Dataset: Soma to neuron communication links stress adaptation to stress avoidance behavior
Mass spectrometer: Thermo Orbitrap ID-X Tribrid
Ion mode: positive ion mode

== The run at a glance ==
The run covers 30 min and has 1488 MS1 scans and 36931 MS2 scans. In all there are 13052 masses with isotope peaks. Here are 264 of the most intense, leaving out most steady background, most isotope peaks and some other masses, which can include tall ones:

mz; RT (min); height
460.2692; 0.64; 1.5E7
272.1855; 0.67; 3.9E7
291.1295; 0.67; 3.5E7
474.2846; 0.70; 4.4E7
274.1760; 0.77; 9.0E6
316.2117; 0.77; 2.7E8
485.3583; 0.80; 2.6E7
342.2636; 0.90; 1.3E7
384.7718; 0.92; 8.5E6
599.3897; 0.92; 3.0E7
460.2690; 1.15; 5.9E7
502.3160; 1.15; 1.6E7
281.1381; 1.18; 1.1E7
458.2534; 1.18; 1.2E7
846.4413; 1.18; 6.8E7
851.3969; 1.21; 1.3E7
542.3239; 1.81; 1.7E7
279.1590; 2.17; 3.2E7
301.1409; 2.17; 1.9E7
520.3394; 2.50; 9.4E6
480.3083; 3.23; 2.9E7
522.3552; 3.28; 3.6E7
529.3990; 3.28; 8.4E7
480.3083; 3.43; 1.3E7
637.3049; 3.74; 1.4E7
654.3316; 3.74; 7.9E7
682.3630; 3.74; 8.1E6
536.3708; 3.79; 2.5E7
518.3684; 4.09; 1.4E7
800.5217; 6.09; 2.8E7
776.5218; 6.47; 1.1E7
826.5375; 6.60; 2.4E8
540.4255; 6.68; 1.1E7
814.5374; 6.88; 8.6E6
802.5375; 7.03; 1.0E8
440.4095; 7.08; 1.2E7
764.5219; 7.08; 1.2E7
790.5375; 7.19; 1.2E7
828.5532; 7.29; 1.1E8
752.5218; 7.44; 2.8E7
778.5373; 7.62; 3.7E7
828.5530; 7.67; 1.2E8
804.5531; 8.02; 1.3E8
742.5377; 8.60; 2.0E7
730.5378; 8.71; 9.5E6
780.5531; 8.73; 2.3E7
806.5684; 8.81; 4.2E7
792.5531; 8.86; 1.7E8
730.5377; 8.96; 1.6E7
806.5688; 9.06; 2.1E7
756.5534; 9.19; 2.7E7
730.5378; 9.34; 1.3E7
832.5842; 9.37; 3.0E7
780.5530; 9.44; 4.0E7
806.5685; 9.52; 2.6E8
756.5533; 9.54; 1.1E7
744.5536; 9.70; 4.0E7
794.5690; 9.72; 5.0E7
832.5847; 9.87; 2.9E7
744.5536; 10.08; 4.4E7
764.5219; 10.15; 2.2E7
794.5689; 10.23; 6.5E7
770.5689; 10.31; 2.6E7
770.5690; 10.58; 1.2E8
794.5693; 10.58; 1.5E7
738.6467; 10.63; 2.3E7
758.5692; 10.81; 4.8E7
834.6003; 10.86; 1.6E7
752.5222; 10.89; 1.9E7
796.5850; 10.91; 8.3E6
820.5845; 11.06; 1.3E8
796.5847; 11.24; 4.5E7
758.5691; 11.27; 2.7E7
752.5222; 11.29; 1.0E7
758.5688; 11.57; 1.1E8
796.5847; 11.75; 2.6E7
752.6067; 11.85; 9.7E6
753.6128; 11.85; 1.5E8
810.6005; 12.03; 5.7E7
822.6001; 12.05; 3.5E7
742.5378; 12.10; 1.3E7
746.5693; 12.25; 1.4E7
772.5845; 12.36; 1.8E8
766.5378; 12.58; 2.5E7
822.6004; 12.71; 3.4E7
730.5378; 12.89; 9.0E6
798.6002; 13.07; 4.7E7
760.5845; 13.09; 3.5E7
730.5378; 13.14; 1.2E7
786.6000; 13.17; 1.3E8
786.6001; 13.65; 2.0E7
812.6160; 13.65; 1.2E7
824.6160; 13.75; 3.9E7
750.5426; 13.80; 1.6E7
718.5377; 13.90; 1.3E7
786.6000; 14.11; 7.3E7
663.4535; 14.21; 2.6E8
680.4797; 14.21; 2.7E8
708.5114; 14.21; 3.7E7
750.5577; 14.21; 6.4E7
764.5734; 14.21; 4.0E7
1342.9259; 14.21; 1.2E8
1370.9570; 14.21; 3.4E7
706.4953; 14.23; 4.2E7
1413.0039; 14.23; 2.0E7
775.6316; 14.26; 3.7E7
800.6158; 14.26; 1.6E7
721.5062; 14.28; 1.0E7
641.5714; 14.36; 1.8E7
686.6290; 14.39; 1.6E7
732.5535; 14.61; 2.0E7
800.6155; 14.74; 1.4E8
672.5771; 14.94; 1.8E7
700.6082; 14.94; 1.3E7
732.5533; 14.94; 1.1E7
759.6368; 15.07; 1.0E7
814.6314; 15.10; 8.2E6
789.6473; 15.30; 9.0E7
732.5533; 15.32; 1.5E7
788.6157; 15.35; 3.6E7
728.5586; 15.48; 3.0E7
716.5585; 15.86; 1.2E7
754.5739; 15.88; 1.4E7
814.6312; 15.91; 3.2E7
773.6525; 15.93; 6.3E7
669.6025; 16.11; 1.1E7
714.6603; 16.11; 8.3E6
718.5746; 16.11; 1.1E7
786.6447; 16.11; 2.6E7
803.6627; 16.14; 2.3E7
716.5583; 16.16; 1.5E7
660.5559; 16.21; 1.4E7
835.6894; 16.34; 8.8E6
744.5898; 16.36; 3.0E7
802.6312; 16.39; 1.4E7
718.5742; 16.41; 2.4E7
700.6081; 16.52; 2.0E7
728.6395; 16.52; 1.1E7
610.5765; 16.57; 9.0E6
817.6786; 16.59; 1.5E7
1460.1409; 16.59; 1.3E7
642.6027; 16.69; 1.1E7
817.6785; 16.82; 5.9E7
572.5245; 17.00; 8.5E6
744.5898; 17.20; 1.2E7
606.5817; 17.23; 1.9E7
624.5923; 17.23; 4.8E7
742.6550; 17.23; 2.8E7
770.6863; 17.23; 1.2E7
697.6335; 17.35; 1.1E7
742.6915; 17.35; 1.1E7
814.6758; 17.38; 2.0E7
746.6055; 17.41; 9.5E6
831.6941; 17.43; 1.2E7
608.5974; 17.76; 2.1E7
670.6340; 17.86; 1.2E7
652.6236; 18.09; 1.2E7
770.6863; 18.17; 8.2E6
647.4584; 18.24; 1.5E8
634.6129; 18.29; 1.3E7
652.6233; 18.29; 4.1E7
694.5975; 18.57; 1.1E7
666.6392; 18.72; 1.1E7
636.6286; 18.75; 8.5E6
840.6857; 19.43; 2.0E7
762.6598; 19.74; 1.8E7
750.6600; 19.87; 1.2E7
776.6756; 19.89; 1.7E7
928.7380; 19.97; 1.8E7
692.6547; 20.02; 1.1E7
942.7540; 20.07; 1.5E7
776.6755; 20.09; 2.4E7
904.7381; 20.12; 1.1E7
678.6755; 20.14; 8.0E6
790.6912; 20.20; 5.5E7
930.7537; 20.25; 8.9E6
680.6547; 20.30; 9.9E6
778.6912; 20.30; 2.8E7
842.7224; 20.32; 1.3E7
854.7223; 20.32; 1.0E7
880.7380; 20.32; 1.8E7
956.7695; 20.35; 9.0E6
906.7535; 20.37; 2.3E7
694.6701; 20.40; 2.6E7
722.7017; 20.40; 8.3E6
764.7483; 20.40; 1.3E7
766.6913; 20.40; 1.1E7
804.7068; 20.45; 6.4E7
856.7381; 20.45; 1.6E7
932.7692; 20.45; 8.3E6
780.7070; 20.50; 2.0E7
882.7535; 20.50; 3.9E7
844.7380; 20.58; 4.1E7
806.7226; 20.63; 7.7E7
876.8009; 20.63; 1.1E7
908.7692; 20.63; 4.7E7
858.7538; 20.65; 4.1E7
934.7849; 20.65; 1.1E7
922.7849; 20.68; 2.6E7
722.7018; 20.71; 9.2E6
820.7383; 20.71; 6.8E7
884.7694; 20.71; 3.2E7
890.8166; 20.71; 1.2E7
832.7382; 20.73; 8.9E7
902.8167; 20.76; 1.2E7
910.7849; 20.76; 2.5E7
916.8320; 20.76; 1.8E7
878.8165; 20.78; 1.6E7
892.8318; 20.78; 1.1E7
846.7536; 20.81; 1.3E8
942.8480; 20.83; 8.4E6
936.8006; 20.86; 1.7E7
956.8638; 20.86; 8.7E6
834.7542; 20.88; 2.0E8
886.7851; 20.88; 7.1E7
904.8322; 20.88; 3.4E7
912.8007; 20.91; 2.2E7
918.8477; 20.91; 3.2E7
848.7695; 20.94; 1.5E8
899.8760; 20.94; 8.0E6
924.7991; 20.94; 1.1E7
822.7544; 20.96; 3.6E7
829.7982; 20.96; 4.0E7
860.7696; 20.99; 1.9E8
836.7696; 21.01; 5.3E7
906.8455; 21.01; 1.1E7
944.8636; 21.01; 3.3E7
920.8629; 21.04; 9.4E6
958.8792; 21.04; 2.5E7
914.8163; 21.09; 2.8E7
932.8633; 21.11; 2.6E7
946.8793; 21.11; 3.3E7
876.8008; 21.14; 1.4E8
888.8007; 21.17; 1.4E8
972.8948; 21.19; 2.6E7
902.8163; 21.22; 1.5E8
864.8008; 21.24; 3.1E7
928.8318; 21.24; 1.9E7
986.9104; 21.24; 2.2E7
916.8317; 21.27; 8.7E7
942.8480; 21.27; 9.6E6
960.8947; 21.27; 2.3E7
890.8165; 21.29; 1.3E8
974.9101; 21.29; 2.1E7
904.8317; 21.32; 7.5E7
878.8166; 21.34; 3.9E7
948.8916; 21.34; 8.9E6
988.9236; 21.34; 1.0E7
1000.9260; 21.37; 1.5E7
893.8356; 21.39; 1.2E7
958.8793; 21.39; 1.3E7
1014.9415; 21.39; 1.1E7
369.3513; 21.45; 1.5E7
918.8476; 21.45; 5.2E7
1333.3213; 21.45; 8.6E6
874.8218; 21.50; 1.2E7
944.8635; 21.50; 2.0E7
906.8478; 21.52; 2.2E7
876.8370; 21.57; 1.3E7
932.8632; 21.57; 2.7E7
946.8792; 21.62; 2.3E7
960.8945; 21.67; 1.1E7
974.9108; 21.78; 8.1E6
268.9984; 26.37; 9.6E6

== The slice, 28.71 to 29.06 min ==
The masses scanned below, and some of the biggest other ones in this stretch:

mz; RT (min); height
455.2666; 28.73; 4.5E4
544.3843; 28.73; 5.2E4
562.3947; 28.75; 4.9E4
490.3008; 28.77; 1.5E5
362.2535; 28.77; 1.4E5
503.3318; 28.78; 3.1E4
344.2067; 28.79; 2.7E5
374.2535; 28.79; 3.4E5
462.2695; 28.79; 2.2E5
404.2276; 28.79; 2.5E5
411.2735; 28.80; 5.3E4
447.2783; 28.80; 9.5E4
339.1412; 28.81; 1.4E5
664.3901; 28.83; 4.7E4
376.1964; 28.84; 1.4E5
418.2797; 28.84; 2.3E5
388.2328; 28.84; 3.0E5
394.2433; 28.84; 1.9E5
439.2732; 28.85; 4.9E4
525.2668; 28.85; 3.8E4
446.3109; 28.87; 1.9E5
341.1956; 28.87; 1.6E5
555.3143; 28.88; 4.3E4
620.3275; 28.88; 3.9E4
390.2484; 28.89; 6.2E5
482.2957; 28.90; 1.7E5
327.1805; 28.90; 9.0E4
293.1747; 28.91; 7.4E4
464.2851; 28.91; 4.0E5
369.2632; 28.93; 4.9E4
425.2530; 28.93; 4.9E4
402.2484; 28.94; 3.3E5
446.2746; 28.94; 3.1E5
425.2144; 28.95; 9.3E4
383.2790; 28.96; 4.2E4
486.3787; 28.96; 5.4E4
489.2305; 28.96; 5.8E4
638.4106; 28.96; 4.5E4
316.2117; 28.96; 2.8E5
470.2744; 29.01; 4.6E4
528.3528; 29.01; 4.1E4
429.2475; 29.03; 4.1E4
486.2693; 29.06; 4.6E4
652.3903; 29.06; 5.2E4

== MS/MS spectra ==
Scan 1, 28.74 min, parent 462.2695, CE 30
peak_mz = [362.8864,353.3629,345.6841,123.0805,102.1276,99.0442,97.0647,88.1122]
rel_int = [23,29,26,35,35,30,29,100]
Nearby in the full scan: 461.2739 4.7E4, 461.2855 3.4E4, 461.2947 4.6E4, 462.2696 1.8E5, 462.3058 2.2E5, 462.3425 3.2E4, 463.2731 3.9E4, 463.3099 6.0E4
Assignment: Candidate ion formulas, none certain: C22H40NO9+ 0.87. Under C22H40NO9+: assigned ions: 123.0805 C8H11O+, 99.0442 C5H7O2+, 97.0647 C6H9O+. The spectrum may be mixed.

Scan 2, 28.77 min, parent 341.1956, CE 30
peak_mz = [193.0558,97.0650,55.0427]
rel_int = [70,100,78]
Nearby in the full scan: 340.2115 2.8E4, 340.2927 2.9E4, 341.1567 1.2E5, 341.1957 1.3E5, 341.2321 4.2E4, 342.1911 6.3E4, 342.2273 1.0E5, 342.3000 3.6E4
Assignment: Tentative composition C18H29O6+. The spectrum may be mixed.

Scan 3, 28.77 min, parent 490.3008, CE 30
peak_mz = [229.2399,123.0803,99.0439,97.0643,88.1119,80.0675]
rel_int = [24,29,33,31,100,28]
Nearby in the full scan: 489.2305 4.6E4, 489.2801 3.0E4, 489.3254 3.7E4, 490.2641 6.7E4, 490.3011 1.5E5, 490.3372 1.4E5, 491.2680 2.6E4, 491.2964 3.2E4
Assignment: Candidate ion formulas, none certain: C24H44NO9+ 0.81. Under C24H44NO9+: assigned product ions: 123.0803 C8H11O+, 99.0439 C5H7O2+, 97.0643 C6H9O+. The spectrum may be mixed.

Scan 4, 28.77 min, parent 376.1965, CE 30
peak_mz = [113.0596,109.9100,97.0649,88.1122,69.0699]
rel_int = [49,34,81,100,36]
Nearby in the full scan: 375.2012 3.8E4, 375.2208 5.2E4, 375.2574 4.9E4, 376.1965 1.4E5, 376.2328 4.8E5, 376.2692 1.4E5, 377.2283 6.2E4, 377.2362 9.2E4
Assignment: Tentative composition C17H30NO8+. A better scan would help confirm this. The spectrum may be mixed.
Assigned peaks: 69.0699 C5H9+ | 88.1122 C5H14N+ | 97.0649 C6H9O+ | 113.0596 C6H9O2+

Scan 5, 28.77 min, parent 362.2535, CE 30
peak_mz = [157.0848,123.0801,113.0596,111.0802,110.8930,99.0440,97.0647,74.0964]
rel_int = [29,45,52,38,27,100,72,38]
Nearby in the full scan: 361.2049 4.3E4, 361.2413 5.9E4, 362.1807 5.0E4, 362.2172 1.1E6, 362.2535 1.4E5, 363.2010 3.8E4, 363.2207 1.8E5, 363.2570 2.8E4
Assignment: Tentative composition C18H36NO6+. The spectrum may be mixed.
Assigned peaks: 74.0964 C4H12N+ | 97.0647 C6H9O+ | 99.0440 C5H7O2+ | 111.0802 C7H11O+ | 113.0596 C6H9O2+ | 123.0801 C8H11O+ | 157.0848 C8H13O3+

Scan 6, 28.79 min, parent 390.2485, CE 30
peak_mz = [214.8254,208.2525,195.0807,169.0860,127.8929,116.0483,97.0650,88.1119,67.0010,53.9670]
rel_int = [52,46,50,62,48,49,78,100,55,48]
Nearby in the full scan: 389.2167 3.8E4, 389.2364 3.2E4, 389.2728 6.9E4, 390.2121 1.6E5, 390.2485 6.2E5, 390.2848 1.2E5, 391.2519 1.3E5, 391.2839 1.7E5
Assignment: Tentative composition C19H36NO7+. A better scan would help confirm this.
Assigned peaks: 88.1119 C5H14N+ | 97.0650 C6H9O+ | 116.0483 C8H6N+ | 169.0860 C9H13O3+ | 195.0807 C14H11O+

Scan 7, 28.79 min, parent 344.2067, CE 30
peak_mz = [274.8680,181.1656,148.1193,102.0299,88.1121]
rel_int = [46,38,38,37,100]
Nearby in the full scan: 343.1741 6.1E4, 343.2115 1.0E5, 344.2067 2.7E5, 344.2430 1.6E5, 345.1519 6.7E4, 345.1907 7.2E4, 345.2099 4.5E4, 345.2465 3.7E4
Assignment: Tentative composition C17H30NO6+. This ion alone may not settle the call.

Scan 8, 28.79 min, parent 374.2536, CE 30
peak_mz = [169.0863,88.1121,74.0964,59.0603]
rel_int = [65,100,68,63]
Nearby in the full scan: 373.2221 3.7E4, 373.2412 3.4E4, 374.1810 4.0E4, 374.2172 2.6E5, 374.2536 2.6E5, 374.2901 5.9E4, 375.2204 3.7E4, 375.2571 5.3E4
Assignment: Tentative composition C19H36NO6+. A better scan would help confirm this. The spectrum may be mixed.
Assigned peaks: 74.0964 C4H12N+ | 88.1121 C5H14N+ | 169.0863 C9H13O3+

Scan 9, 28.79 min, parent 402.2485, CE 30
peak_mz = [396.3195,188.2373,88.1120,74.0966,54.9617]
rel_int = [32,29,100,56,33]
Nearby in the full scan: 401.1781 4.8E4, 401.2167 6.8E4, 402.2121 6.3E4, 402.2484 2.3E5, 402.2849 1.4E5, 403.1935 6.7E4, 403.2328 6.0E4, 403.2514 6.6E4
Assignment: Tentative composition C20H36NO7+. This ion alone may not settle the call. The spectrum may be mixed.
Assigned peaks: 74.0966 C4H12N+ | 88.1120 C5H14N+

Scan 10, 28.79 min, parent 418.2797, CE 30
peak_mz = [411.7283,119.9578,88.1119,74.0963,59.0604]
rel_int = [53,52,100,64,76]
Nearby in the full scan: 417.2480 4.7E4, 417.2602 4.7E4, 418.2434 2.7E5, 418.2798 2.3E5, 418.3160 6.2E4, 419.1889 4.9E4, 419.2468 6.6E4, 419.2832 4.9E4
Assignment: Composition C21H40NO7+; not identified further. A better scan would help confirm this. Some main peaks are unassigned, so the spectrum may be mixed. The spectrum may be mixed.

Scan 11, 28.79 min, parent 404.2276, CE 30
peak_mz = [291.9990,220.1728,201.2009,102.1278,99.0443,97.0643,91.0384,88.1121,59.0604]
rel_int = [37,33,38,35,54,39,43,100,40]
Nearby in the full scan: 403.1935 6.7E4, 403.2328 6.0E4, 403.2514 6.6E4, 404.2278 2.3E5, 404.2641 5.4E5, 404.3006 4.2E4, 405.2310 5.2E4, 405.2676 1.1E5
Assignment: Tentative composition C19H34NO8+. A better scan would help confirm this. The spectrum may be mixed.
Assigned peaks: 88.1121 C5H14N+ | 91.0384 C3H7O3+ | 97.0643 C6H9O+ | 99.0443 C5H7O2+ | 102.1278 C6H16N+

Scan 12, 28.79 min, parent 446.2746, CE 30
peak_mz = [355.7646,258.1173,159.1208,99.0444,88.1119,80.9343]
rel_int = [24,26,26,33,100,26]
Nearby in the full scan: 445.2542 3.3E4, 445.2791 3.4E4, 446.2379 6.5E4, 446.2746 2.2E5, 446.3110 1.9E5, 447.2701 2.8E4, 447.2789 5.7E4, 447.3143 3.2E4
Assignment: Tentative composition C22H40NO8+. A better scan would help confirm this. The spectrum may be mixed.
Assigned peaks: 88.1119 C5H14N+ | 99.0444 C5H7O2+ | 258.1173 C8H20NO8+ loss of C14H20

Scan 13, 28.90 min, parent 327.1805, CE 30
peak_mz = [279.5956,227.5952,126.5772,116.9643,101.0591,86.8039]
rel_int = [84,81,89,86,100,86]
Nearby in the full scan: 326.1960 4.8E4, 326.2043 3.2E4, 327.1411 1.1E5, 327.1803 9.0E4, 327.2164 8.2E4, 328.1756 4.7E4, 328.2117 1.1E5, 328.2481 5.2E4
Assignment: Tentative composition C17H27O6+. This ion alone may not settle the call. Some main peaks are unassigned, so the spectrum may be mixed. The spectrum may be mixed.

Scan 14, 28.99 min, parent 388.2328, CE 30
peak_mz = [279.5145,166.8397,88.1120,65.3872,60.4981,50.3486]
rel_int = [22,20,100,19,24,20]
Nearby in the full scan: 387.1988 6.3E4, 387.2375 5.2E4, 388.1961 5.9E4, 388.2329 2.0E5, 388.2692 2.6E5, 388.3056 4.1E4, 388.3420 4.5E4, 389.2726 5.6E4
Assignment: Tentative composition C19H34NO7+. A better scan would help confirm this. Some main peaks are unassigned, so the spectrum may be mixed. The spectrum may be mixed.

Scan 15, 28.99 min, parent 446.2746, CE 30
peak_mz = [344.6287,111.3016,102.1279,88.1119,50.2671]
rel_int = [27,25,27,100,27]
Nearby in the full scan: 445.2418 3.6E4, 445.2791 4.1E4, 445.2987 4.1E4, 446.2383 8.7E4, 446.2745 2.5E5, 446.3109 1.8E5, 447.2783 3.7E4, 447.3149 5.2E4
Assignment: Tentative composition C22H40NO8+. A better scan would help confirm this. The spectrum may be mixed.
Assigned peaks: 88.1119 C5H14N+ | 102.1279 C6H16N+

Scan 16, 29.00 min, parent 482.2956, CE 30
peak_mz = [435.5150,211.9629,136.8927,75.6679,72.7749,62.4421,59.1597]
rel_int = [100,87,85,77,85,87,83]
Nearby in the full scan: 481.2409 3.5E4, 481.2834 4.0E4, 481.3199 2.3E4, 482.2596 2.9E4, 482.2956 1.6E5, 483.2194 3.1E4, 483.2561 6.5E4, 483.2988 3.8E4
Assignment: Tentative composition C22H44NO10+. This ion alone may not settle the call. Some main peaks are unassigned, so the spectrum may be mixed.

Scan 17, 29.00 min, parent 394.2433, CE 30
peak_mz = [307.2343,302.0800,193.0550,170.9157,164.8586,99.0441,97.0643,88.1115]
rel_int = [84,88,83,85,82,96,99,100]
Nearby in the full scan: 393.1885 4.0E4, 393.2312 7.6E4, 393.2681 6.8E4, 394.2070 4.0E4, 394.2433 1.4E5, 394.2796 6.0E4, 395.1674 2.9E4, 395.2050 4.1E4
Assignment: Tentative composition C18H36NO8+. This ion alone may not settle the call.
Assigned peaks: 88.1115 C5H14N+ | 97.0643 C6H9O+ | 99.0441 C5H7O2+

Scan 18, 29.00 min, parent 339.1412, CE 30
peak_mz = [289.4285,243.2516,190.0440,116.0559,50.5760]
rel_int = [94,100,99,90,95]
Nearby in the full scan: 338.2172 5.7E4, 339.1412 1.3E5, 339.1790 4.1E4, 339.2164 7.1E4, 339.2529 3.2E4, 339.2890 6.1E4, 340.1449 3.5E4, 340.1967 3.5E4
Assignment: Composition C15H24NaO7+; not identified further. This ion alone may not settle the call. Some main peaks are unassigned, so the spectrum may be mixed. The spectrum may be mixed.

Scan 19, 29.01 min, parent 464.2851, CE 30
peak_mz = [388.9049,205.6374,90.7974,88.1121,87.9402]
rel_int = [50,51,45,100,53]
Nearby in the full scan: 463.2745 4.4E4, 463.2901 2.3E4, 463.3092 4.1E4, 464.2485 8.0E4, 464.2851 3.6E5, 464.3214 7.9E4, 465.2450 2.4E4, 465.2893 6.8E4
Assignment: Tentative composition C22H42NO9+. A better scan would help confirm this. Some main peaks are unassigned, so the spectrum may be mixed.

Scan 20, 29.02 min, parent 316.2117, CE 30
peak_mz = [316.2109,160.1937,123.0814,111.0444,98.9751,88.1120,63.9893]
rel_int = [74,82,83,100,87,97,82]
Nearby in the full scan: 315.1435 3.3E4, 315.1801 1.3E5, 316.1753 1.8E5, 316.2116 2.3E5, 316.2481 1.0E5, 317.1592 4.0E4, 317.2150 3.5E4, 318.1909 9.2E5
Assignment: Tentative composition C16H30NO5+. A better scan would help confirm this. The spectrum may be mixed.

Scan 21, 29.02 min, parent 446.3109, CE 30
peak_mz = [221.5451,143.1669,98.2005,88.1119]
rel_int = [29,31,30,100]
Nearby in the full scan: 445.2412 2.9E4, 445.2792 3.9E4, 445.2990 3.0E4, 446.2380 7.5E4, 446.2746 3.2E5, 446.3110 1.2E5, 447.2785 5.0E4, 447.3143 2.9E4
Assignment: Tentative composition C23H44NO7+. A better scan would help confirm this. The spectrum may be mixed.
Assigned peaks: 88.1119 C5H14N+

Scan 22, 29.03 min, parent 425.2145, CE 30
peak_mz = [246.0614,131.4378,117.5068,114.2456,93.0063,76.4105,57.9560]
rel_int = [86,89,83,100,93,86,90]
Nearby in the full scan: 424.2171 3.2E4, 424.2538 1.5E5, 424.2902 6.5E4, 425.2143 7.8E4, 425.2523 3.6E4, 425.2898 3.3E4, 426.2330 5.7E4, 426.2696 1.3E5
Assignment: Tentative composition C20H34NaO8+. This ion alone may not settle the call. Some main peaks are unassigned, so the spectrum may be mixed. The spectrum may be mixed.

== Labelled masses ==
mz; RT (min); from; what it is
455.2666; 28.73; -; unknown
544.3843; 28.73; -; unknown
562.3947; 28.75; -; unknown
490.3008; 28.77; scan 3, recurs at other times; unknown (perhaps background, or a peak's tail)
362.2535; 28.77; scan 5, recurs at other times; tentatively C18H36NO6+ (the spectrum may be mixed) (perhaps background, or a peak's tail)
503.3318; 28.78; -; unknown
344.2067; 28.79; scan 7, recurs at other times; tentatively C17H30NO6+ (perhaps background, or a peak's tail)
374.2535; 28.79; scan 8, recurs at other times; tentatively C19H36NO6+ (the spectrum may be mixed) (perhaps background, or a peak's tail)
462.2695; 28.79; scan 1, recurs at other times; unknown (perhaps background, or a peak's tail)
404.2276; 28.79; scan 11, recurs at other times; tentatively C19H34NO8+ (the spectrum may be mixed) (perhaps background, or a peak's tail)
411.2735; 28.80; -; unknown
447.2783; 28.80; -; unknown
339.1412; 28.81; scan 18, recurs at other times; probably C15H24NaO7+ (the spectrum may be mixed) (perhaps background, or a peak's tail)
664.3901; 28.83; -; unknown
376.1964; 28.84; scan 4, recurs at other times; tentatively C17H30NO8+ (the spectrum may be mixed) (perhaps background, or a peak's tail)
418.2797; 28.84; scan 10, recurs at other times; probably C21H40NO7+ (the spectrum may be mixed) (perhaps background, or a peak's tail)
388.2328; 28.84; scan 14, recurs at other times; tentatively C19H34NO7+ (the spectrum may be mixed) (perhaps background, or a peak's tail)
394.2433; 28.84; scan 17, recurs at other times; tentatively C18H36NO8+ (perhaps background, or a peak's tail)
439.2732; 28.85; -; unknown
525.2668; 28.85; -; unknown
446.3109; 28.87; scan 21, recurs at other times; tentatively C23H44NO7+ (the spectrum may be mixed) (perhaps background, or a peak's tail)
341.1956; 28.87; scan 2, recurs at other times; tentatively C18H29O6+ (the spectrum may be mixed) (perhaps background, or a peak's tail)
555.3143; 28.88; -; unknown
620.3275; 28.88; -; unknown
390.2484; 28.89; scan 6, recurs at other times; tentatively C19H36NO7+ (perhaps background, or a peak's tail)
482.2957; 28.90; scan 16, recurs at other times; tentatively C22H44NO10+ (the spectrum may be mixed) (perhaps background, or a peak's tail)
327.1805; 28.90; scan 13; tentatively C17H27O6+ (the spectrum may be mixed)
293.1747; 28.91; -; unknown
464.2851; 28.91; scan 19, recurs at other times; tentatively C22H42NO9+ (the spectrum may be mixed) (perhaps background, or a peak's tail)
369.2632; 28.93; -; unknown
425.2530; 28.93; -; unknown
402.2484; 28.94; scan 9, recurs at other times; tentatively C20H36NO7+ (the spectrum may be mixed) (perhaps background, or a peak's tail)
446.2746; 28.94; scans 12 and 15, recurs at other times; tentatively C22H40NO8+ (the spectrum may be mixed) (perhaps background, or a peak's tail)
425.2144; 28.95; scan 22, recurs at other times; tentatively C20H34NaO8+ (the spectrum may be mixed) (perhaps background, or a peak's tail)
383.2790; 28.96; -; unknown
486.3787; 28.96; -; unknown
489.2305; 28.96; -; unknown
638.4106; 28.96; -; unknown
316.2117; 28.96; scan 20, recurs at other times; tentatively C16H30NO5+ (the spectrum may be mixed) (perhaps background, or a peak's tail)
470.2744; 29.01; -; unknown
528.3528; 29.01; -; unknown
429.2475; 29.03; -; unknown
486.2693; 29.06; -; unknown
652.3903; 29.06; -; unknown